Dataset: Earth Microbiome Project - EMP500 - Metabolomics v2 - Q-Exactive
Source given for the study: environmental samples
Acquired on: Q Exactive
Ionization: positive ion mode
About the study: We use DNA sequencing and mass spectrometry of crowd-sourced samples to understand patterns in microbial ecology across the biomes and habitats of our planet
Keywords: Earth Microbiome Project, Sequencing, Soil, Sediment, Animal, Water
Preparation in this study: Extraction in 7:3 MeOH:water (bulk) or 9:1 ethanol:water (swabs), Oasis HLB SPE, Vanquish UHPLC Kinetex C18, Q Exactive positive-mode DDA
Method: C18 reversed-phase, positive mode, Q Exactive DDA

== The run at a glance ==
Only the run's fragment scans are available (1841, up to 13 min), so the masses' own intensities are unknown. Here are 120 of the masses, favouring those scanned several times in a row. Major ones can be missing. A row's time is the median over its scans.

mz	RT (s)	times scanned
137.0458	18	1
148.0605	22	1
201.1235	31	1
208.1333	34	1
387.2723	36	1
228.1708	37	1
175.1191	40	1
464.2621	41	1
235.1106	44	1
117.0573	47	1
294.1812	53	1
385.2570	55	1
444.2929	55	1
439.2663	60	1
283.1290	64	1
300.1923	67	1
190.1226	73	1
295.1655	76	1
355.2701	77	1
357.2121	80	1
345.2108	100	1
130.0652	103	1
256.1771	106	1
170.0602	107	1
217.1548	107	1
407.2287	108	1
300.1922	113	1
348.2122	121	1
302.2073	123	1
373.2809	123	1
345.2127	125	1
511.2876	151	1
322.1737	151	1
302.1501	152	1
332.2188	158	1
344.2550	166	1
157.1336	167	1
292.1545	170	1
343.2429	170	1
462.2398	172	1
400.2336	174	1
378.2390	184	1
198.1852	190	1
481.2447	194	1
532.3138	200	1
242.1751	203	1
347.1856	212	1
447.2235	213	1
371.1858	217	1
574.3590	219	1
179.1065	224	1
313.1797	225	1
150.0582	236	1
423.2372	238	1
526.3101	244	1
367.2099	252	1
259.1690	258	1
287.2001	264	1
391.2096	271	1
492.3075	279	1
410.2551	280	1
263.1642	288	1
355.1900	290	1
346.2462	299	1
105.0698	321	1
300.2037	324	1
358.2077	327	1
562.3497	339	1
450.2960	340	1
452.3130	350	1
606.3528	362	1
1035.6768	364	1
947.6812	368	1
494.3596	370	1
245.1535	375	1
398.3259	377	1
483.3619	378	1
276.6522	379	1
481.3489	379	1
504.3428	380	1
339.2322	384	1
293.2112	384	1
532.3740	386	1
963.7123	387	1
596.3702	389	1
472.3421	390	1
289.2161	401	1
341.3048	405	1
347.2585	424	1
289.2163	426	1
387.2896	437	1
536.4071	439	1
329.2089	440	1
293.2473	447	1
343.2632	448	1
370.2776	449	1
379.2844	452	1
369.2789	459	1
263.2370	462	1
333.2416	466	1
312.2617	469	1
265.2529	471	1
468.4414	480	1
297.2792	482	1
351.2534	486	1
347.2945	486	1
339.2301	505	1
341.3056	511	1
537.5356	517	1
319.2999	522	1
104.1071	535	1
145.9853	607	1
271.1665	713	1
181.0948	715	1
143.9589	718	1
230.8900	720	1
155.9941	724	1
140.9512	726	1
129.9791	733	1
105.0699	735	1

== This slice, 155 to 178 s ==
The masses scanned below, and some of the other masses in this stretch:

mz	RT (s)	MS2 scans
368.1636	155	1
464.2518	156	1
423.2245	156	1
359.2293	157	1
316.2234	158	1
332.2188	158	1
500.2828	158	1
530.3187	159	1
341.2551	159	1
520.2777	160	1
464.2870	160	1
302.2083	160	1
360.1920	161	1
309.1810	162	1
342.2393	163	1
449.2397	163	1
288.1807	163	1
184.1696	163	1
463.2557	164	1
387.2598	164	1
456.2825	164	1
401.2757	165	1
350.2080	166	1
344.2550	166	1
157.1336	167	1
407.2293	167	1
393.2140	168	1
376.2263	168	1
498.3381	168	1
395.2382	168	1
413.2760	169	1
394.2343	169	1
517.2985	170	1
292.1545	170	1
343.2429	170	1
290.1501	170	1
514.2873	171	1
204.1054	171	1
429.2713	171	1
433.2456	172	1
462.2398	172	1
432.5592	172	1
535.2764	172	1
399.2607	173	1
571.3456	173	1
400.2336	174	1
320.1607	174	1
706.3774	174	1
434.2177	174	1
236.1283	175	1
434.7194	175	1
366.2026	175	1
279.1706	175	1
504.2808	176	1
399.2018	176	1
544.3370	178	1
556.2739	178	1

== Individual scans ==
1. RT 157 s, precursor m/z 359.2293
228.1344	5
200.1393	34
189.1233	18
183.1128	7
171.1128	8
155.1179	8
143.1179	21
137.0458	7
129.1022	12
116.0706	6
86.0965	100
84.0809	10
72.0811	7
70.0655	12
Likely formula C16H30N4O5 ([M+H]+, ion C16H31N4O5+). Confidence 0.95.
Annotated peaks: 70.0655 C4H8N+; 72.0811 C4H10N+; 84.0809 C5H10N+; 86.0965 C5H12N+; 116.0706 C5H10NO2+; 129.1022 C6H13N2O+; 137.0458 C5H5N4O+; 143.1179 C7H15N2O+; 155.1179 C8H15N2O+; 171.1128 C8H15N2O2+; 183.1128 C9H15N2O2+; 189.1233 C8H17N2O3+; 200.1393 C9H18N3O2+; 228.1344 C10H18N3O3+

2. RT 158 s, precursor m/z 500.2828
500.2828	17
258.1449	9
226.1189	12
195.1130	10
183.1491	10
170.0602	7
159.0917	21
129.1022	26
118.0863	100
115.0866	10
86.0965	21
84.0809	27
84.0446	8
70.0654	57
Low-mass fragments fit 159.0917 C10H11N2+, 129.1022 C6H13N2O+, 118.0863 C5H12NO2+, 115.0866 C5H11N2O+, 86.0965 C5H12N+, 84.0809 C5H10N+, 84.0446 C4H6NO+, 70.0654 C4H8N+. Commonly read as 159.0917 (tryptophan immonium), 86.0965 (leucine or isoleucine immonium), 84.0809 (lysine or pipecolate immonium), though other structures fit.

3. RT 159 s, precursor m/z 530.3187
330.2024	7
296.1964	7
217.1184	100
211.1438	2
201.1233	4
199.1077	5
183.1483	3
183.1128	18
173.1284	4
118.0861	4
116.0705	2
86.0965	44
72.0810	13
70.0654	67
Likely formula C24H43N5O8 ([M+H]+, ion C24H44N5O8+). Confidence 0.95. Class: Polypeptides.
Annotated peaks: 70.0654 C4H8N+; 72.0810 C4H10N+; 86.0965 C5H12N+; 183.1128 C9H15N2O2+; 199.1077 C9H15N2O3+; 217.1184 C9H17N2O4+; 296.1964 C15H26N3O3+; 330.2024 C15H28N3O5+

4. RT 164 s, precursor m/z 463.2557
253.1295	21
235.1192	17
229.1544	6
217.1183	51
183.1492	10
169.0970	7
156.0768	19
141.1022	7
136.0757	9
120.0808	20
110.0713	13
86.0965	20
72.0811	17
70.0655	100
Ion formula probably C23H35N4O6+. Confidence 0.83.
Annotated peaks: 70.0655 C4H8N+; 72.0811 C4H10N+; 86.0965 C5H12N+; 110.0713 C5H8N3+; 120.0808 C8H10N+; 136.0757 C8H10NO+; 141.1022 C7H13N2O+; 156.0768 C6H10N3O2+; 169.0970 C8H13N2O2+; 183.1492 C10H19N2O+; 217.1183 C9H17N2O4+; 229.1544 C11H21N2O3+; 235.1192 C11H15N4O2+; 253.1295 C11H17N4O3+
Structure candidates for C23H34N4O6 [M+H]+, most likely first: CCC(C)C(NC(=O)C1CCCN1C(=O)C(N)Cc1ccccc1)C(=O)NC(CO)C(=O)O, p=0.14; CC(C)C(N)C(=O)NC(Cc1ccccc1)C(=O)N1CCCC1C(=O)NC(C(=O)O)C(C)O (in silico), p=0.03; CC(C)C(NC(=O)C(N)Cc1ccccc1)C(=O)N1CCCC1C(=O)NC(C(=O)O)C(C)O (in silico), p=0.03; not listed, p=0.80

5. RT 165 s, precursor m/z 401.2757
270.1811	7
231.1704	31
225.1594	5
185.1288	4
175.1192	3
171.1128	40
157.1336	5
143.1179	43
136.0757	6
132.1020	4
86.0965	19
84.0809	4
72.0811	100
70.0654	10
Likely formula C19H36N4O5 ([M+H]+, ion C19H37N4O5+). Confidence 0.98.
Annotated peaks: 70.0654 C4H8N+; 72.0811 C4H10N+; 84.0809 C5H10N+; 86.0965 C5H12N+; 136.0757 C8H10NO+; 143.1179 C7H15N2O+; 157.1336 C8H17N2O+; 171.1128 C8H15N2O2+; 225.1594 C12H21N2O2+; 231.1704 C11H23N2O3+; 270.1811 C13H24N3O3+
Structure candidates for C19H36N4O5 [M+H]+, most likely first: CC(C)CC(NC(=O)C(NC(=O)C(C)NC(=O)C(N)C(C)C)C(C)C)C(=O)O (in silico), p=0.14; CCC(C)C(NC(=O)C(NC(=O)C(C)NC(=O)C(N)C(C)C)C(C)C)C(=O)O, p=0.11; not listed, p=0.75

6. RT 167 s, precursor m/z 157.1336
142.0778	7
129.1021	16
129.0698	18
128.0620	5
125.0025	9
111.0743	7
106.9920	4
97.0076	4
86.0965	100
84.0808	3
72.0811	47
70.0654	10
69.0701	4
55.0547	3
Ion formula C8H17N2O+; adduct and structure open. Confidence 0.99.
Annotated peaks: 69.0701 C5H9+ (loss of C3H8N2O); 70.0654 C4H8N+ (loss of C4H9NO); 72.0811 C4H10N+ (loss of C4H7NO); 86.0965 C5H12N+ (loss of C3H5NO); 129.1021 C6H13N2O+ (loss of C2H4)

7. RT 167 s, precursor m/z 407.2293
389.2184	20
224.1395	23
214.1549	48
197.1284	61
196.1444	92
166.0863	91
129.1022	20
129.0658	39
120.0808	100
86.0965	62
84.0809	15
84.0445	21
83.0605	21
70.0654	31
Likely formula C20H30N4O5 ([M+H]+, ion C20H31N4O5+). Confidence 0.99. Class: Polypeptides.
Annotated peaks: 70.0654 C4H8N+; 83.0605 C4H7N2+; 84.0445 C4H6NO+; 84.0809 C5H10N+; 86.0965 C5H12N+; 120.0808 C8H10N+; 129.0658 C5H9N2O2+; 129.1022 C6H13N2O+; 166.0863 C9H12NO2+; 196.1444 C10H18N3O+; 197.1284 C10H17N2O2+; 214.1549 C10H20N3O2+; 224.1395 C11H18N3O2+; 389.2184 C20H29N4O4+ (loss of H2O)
Structure candidates for C20H30N4O5 [M+H]+, most likely first: Gln-Leu-Phe, CC(C)CC(NC(=O)C(N)CCC(N)=O)C(=O)NC(Cc1ccccc1)C(=O)O, p=0.43; Gln-Ile-Phe, CCC(C)C(NC(=O)C(N)CCC(N)=O)C(=O)NC(Cc1ccccc1)C(=O)O, p=0.12; not listed, p=0.45

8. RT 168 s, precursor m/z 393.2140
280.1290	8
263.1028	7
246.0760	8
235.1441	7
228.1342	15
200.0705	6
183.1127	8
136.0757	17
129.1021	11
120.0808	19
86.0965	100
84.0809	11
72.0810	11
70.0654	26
Tentatively Asn-Leu-Phe, CC(C)CC(NC(=O)C(N)CC(N)=O)C(=O)NC(Cc1ccccc1)C(=O)O or a related isomer (C19H28N4O5, [M+H]+). Confidence 0.52. Class: Polypeptides.
Annotated peaks: 70.0654 C4H8N+; 72.0810 C4H10N+; 84.0809 C5H10N+; 86.0965 C5H12N+; 120.0808 C8H10N+; 129.1021 C6H13N2O+; 136.0757 C8H10NO+; 183.1127 C9H15N2O2+; 200.0705 C12H10NO2+; 228.1342 C10H18N3O3+; 235.1441 C13H19N2O2+; 246.0760 C13H12NO4+; 263.1028 C13H15N2O4+; 280.1290 C13H18N3O4+

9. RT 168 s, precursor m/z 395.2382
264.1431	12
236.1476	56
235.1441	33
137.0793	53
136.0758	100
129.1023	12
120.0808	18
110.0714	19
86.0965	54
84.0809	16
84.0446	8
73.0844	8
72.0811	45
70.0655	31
Low-mass fragments fit 136.0758 C8H10NO+, 129.1023 C6H13N2O+, 120.0808 C8H10N+, 110.0714 C5H8N3+, 86.0965 C5H12N+, 84.0809 C5H10N+, 84.0446 C4H6NO+, 72.0811 C4H10N+, 70.0655 C4H8N+. Commonly read as 136.0758 (tyrosine immonium), 120.0808 (phenylalanine immonium), 110.0714 (histidine immonium), though other structures fit.

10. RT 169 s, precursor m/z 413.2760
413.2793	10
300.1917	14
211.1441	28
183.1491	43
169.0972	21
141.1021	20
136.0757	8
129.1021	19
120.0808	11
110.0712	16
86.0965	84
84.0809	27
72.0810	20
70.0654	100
Likely formula C20H36N4O5 ([M+H]+, ion C20H37N4O5+). Confidence 0.93. Class: Polypeptides.
Annotated peaks: 70.0654 C4H8N+; 72.0810 C4H10N+; 84.0809 C5H10N+; 86.0965 C5H12N+; 110.0712 C5H8N3+; 120.0808 C8H10N+; 129.1021 C6H13N2O+; 136.0757 C8H10NO+; 141.1021 C7H13N2O+; 169.0972 C8H13N2O2+; 183.1491 C10H19N2O+; 211.1441 C11H19N2O2+; 300.1917 C14H26N3O4+; 413.2793 precursor

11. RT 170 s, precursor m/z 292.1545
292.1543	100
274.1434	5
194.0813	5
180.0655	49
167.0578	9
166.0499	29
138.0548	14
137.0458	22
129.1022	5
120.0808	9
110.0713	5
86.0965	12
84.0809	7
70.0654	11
Ion formula C16H22NO4+; adduct and structure open. Confidence 0.96.
Annotated peaks: 70.0654 C4H8N+; 84.0809 C5H10N+; 86.0965 C5H12N+; 120.0808 C8H10N+; 138.0548 C7H8NO2+; 166.0499 C8H8NO3+; 167.0578 C8H9NO3+•; 180.0655 C9H10NO3+; 194.0813 C10H12NO3+ (loss of C6H10O); 274.1434 C16H20NO3+ (loss of H2O); 292.1543 precursor

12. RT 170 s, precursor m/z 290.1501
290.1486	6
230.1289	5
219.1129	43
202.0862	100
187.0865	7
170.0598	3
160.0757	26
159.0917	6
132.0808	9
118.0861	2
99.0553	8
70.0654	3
[M+H]+ of C15H19N3O3; probably COC(=O)C(Cc1c[nH]c2ccccc12)NC(=O)C(C)N or a near isomer. Confidence 0.77. Class: Carboxylic acids and derivatives.
Annotated peaks: 99.0553 C4H7N2O+; 132.0808 C9H10N+; 159.0917 C10H11N2+; 160.0757 C10H10NO+; 187.0865 C11H11N2O+; 202.0862 C12H12NO2+ (loss of C3H8N2O); 219.1129 C12H15N2O2+ (loss of C3H5NO); 230.1289 C13H16N3O+ (loss of C2H4O2); 290.1486 precursor

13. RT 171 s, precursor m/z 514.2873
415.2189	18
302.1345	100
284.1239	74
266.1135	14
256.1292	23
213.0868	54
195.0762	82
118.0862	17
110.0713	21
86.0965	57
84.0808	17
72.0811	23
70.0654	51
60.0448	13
Ion formula probably C23H40N5O8+. Confidence 0.83.
Annotated peaks: 60.0448 C2H6NO+; 70.0654 C4H8N+; 72.0811 C4H10N+; 84.0808 C5H10N+; 86.0965 C5H12N+; 110.0713 C5H8N3+; 118.0862 C5H12NO2+; 195.0762 C9H11N2O3+; 213.0868 C9H13N2O4+; 256.1292 C11H18N3O4+; 266.1135 C12H16N3O4+; 284.1239 C12H18N3O5+; 302.1345 C12H20N3O6+; 415.2189 C18H31N4O7+ (loss of C5H9NO)

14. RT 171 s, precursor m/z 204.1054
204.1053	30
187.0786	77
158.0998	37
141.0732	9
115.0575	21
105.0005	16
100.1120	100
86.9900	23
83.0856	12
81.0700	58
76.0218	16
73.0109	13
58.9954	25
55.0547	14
Ion formula C9H18NO2S+; adduct and structure open. Confidence 1.00.
Annotated peaks: 55.0547 C4H7+; 58.9954 C2H3S+; 73.0109 C3H5S+; 76.0218 C2H6NS+; 81.0700 C6H9+; 83.0856 C6H11+; 86.9900 C3H3OS+; 100.1120 C6H14N+; 105.0005 C3H5O2S+ (loss of C6H13N); 115.0575 C6H11S+ (loss of C3H7NO2); 141.0732 C8H13S+ (loss of CH5NO2); 158.0998 C8H16NS+ (loss of CH2O2); 187.0786 C9H15O2S+ (loss of NH3); 204.1053 precursor

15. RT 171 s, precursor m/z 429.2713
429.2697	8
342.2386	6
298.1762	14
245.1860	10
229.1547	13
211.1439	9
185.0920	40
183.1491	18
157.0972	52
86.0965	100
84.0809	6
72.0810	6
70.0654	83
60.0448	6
Likely formula C20H36N4O6 ([M+H]+, ion C20H37N4O6+). Confidence 0.98.
Annotated peaks: 60.0448 C2H6NO+; 70.0654 C4H8N+; 72.0810 C4H10N+; 84.0809 C5H10N+; 86.0965 C5H12N+; 157.0972 C7H13N2O2+; 183.1491 C10H19N2O+; 185.0920 C8H13N2O3+; 211.1439 C11H19N2O2+; 229.1547 C11H21N2O3+; 245.1860 C12H25N2O3+; 298.1762 C14H24N3O4+; 342.2386 C17H32N3O4+ (loss of C3H5NO2); 429.2697 precursor

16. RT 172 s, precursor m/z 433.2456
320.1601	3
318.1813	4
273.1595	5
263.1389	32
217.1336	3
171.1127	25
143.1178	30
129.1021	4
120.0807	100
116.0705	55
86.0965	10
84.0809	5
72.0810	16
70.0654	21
Likely formula C22H32N4O5 ([M+H]+, ion C22H33N4O5+). Confidence 0.99. Class: Polypeptides.
Annotated peaks: 70.0654 C4H8N+; 72.0810 C4H10N+; 84.0809 C5H10N+; 86.0965 C5H12N+; 116.0705 C5H10NO2+; 120.0807 C8H10N+; 143.1178 C7H15N2O+; 171.1127 C8H15N2O2+; 263.1389 C14H19N2O3+; 273.1595 C16H21N2O2+
Structure candidates for C22H32N4O5 [M+H]+, most likely first: CC(N)C(=O)NC(C(=O)NC(Cc1ccccc1)C(=O)N1CCCC1C(=O)O)C(C)C (in silico), p=0.14; not listed, p=0.86

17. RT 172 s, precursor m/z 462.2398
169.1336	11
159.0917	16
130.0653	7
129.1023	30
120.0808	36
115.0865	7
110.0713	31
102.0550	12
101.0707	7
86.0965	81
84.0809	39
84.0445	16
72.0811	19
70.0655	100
Low-mass fragments fit 169.1336 C9H17N2O+, 159.0917 C10H11N2+, 130.0653 C9H8N+, 129.1023 C6H13N2O+, 120.0808 C8H10N+, 115.0865 C5H11N2O+, 110.0713 C5H8N3+, 102.0550 C4H8NO2+, 101.0707 C4H9N2O+, 86.0965 C5H12N+, 84.0809 C5H10N+, 84.0445 C4H6NO+, 72.0811 C4H10N+, 70.0655 C4H8N+. Commonly read as 159.0917 (tryptophan immonium), 120.0808 (phenylalanine immonium), 110.0713 (histidine immonium), though other structures fit.

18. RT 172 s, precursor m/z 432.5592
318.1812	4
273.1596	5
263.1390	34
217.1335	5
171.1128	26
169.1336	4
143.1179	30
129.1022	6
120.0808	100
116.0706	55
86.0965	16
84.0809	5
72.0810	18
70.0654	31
Low-mass fragments fit 171.1128 C8H15N2O2+, 143.1179 C7H15N2O+, 129.1022 C6H13N2O+, 120.0808 C8H10N+, 116.0706 C5H10NO2+, 86.0965 C5H12N+, 84.0809 C5H10N+, 72.0810 C4H10N+, 70.0654 C4H8N+. Commonly read as 120.0808 (phenylalanine immonium), 86.0965 (leucine or isoleucine immonium), 70.0654 (proline immonium), though other structures fit.

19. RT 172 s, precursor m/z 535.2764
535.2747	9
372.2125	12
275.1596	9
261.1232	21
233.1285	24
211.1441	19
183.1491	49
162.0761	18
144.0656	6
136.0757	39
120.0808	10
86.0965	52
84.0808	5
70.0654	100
Likely formula C26H38N4O8 ([M+H]+, ion C26H39N4O8+). Confidence 0.98. Class: Polypeptides.
Annotated peaks: 70.0654 C4H8N+; 84.0808 C5H10N+; 86.0965 C5H12N+; 120.0808 C8H10N+; 136.0757 C8H10NO+; 144.0656 C6H10NO3+; 162.0761 C6H12NO4+; 183.1491 C10H19N2O+; 211.1441 C11H19N2O2+; 233.1285 C13H17N2O2+; 261.1232 C14H17N2O3+; 275.1596 C12H23N2O5+; 372.2125 C17H30N3O6+; 535.2747 precursor

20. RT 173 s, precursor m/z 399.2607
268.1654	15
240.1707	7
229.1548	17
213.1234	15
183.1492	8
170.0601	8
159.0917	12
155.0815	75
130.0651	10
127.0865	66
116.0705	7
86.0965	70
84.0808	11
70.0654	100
Likely formula C19H34N4O5 ([M+H]+, ion C19H35N4O5+). Confidence 0.97.
Annotated peaks: 70.0654 C4H8N+; 84.0808 C5H10N+; 86.0965 C5H12N+; 116.0705 C5H10NO2+; 127.0865 C6H11N2O+; 130.0651 C9H8N+; 155.0815 C7H11N2O2+; 159.0917 C10H11N2+; 170.0601 C11H8NO+; 183.1492 C10H19N2O+; 213.1234 C10H17N2O3+; 229.1548 C11H21N2O3+; 240.1707 C12H22N3O2+; 268.1654 C13H22N3O3+

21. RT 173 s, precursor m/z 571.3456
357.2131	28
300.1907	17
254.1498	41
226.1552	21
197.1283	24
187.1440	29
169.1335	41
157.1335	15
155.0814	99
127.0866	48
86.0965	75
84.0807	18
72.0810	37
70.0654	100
Ion formula probably C26H47N6O8+. Confidence 0.57.
Annotated peaks: 70.0654 C4H8N+; 72.0810 C4H10N+; 84.0807 C5H10N+; 86.0965 C5H12N+; 127.0866 C6H11N2O+; 155.0814 C7H11N2O2+; 157.1335 C8H17N2O+; 169.1335 C9H17N2O+; 187.1440 C9H19N2O2+; 197.1283 C10H17N2O2+; 226.1552 C11H20N3O2+; 254.1498 C12H20N3O3+; 357.2131 C16H29N4O5+

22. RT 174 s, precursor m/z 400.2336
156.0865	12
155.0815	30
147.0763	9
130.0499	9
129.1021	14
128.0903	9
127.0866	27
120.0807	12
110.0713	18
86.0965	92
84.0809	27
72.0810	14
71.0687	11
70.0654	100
Low-mass fragments fit 155.0815 C7H11N2O2+, 147.0763 C5H11N2O3+, 130.0499 C5H8NO3+, 129.1021 C6H13N2O+, 127.0866 C6H11N2O+, 120.0807 C8H10N+, 110.0713 C5H8N3+, 86.0965 C5H12N+, 84.0809 C5H10N+, 72.0810 C4H10N+, 70.0654 C4H8N+. Commonly read as 110.0713 (histidine immonium), 84.0809 (lysine or pipecolate immonium), 70.0654 (proline immonium), though other structures fit.

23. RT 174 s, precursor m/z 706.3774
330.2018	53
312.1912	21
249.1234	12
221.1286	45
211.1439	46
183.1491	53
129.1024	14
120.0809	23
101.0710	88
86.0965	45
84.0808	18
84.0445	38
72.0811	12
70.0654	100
Low-mass fragments fit 129.1024 C6H13N2O+, 120.0809 C8H10N+, 101.0710 C4H9N2O+, 86.0965 C5H12N+, 84.0808 C5H10N+, 84.0445 C4H6NO+, 72.0811 C4H10N+, 70.0654 C4H8N+. Commonly read as 120.0809 (phenylalanine immonium), 84.0808 (lysine or pipecolate immonium), 84.0445 (glutamate or glutamine fragment), though other structures fit.

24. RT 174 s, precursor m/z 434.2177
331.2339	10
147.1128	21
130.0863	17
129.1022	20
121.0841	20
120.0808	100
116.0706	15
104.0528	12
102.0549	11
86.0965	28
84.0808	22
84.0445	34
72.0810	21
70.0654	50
Low-mass fragments fit 147.1128 C6H15N2O2+, 130.0863 C6H12NO2+, 129.1022 C6H13N2O+, 120.0808 C8H10N+, 116.0706 C5H10NO2+, 102.0549 C4H8NO2+, 86.0965 C5H12N+, 84.0808 C5H10N+, 84.0445 C4H6NO+, 72.0810 C4H10N+, 70.0654 C4H8N+. Commonly read as 120.0808 (phenylalanine immonium), 84.0808 (lysine or pipecolate immonium), 84.0445 (glutamate or glutamine fragment), though other structures fit.

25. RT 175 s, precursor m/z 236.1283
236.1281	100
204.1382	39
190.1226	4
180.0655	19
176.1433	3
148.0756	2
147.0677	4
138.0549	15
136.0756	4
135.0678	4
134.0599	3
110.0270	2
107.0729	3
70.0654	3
Ion formula C13H18NO3+; adduct and structure open. Confidence 0.98.
Annotated peaks: 70.0654 C4H8N+; 134.0599 C8H8NO+; 135.0678 C8H9NO+•; 136.0756 C8H10NO+; 138.0549 C7H8NO2+ (loss of C6H10O); 147.0677 C9H9NO+•; 148.0756 C9H10NO+ (loss of C4H8O2); 180.0655 C9H10NO3+ (loss of C4H8); 190.1226 C12H16NO+ (loss of CH2O2); 236.1281 precursor

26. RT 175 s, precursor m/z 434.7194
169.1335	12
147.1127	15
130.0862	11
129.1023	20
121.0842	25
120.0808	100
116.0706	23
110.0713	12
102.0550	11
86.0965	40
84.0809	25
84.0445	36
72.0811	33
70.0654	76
Low-mass fragments fit 169.1335 C9H17N2O+, 147.1127 C6H15N2O2+, 130.0862 C6H12NO2+, 129.1023 C6H13N2O+, 120.0808 C8H10N+, 116.0706 C5H10NO2+, 110.0713 C5H8N3+, 102.0550 C4H8NO2+, 86.0965 C5H12N+, 84.0809 C5H10N+, 84.0445 C4H6NO+, 72.0811 C4H10N+, 70.0654 C4H8N+. Commonly read as 120.0808 (phenylalanine immonium), 84.0809 (lysine or pipecolate immonium), 84.0445 (glutamate or glutamine fragment), though other structures fit.

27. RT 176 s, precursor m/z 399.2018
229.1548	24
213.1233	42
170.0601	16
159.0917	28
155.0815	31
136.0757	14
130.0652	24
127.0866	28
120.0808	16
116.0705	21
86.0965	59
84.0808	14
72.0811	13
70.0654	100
Tentatively NC(Cc1c[nH]c2ccccc12)C(=O)N1CCCC1C(=O)N1CCCC1C(=O)O or a related isomer (C21H26N4O4, [M+H]+). A better scan would help confirm this. Confidence 0.61.
Annotated peaks: 70.0654 C4H8N+; 72.0811 C4H10N+; 84.0808 C5H10N+; 86.0965 C5H12N+; 116.0705 C5H10NO2+; 120.0808 C8H10N+; 127.0866 C6H11N2O+; 130.0652 C9H8N+; 136.0757 C8H10NO+; 155.0815 C7H11N2O2+; 159.0917 C10H11N2+; 170.0601 C11H8NO+; 213.1233 C10H17N2O3+; 229.1548 C11H21N2O3+

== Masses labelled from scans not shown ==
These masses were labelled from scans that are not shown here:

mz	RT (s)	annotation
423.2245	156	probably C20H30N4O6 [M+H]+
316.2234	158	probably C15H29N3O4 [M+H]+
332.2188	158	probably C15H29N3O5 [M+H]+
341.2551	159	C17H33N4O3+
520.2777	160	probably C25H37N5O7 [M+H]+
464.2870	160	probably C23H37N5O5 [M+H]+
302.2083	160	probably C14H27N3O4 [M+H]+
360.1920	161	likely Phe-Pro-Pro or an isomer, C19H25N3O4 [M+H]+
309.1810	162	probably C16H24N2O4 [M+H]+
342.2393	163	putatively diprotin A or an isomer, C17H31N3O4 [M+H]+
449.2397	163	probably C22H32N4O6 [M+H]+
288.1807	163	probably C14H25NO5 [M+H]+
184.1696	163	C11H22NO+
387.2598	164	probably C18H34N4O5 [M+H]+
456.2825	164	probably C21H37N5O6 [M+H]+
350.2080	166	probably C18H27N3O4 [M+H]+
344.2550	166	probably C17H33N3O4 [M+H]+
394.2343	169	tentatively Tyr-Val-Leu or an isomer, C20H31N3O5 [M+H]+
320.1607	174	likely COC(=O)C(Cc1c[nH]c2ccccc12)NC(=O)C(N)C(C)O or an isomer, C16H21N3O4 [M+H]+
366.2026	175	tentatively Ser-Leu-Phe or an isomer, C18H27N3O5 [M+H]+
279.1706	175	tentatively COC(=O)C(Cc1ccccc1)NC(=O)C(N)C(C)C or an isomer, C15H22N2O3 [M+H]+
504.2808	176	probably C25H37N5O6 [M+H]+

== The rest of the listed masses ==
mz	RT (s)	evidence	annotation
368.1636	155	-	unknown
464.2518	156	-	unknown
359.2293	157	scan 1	probably C16H30N4O5 [M+H]+
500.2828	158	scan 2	unknown
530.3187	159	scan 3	probably C24H43N5O8 [M+H]+
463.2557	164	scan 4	tentatively C23H35N4O6+
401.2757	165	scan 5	probably C19H36N4O5 [M+H]+
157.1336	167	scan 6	C8H17N2O+
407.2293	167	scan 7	probably C20H30N4O5 [M+H]+
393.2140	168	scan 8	tentatively Asn-Leu-Phe or an isomer, C19H28N4O5 [M+H]+
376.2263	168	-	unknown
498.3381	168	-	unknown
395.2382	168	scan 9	unknown
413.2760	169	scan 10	probably C20H36N4O5 [M+H]+
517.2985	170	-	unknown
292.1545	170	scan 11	C16H22NO4+
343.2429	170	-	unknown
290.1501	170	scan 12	likely COC(=O)C(Cc1c[nH]c2ccccc12)NC(=O)C(C)N or an isomer, C15H19N3O3 [M+H]+
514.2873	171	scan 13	tentatively C23H40N5O8+
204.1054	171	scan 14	C9H18NO2S+
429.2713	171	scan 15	probably C20H36N4O6 [M+H]+
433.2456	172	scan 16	probably C22H32N4O5 [M+H]+
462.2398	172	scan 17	unknown
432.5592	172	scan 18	unknown
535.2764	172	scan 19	probably C26H38N4O8 [M+H]+
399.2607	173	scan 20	probably C19H34N4O5 [M+H]+
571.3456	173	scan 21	tentatively C26H47N6O8+
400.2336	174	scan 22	unknown
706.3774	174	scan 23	unknown
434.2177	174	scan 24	unknown
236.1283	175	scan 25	C13H18NO3+
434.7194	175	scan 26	unknown
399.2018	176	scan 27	tentatively NC(Cc1c[nH]c2ccccc12)C(=O)N1CCCC1C(=O)N1CCCC1C(=O)O or an isomer, C21H26N4O4 [M+H]+
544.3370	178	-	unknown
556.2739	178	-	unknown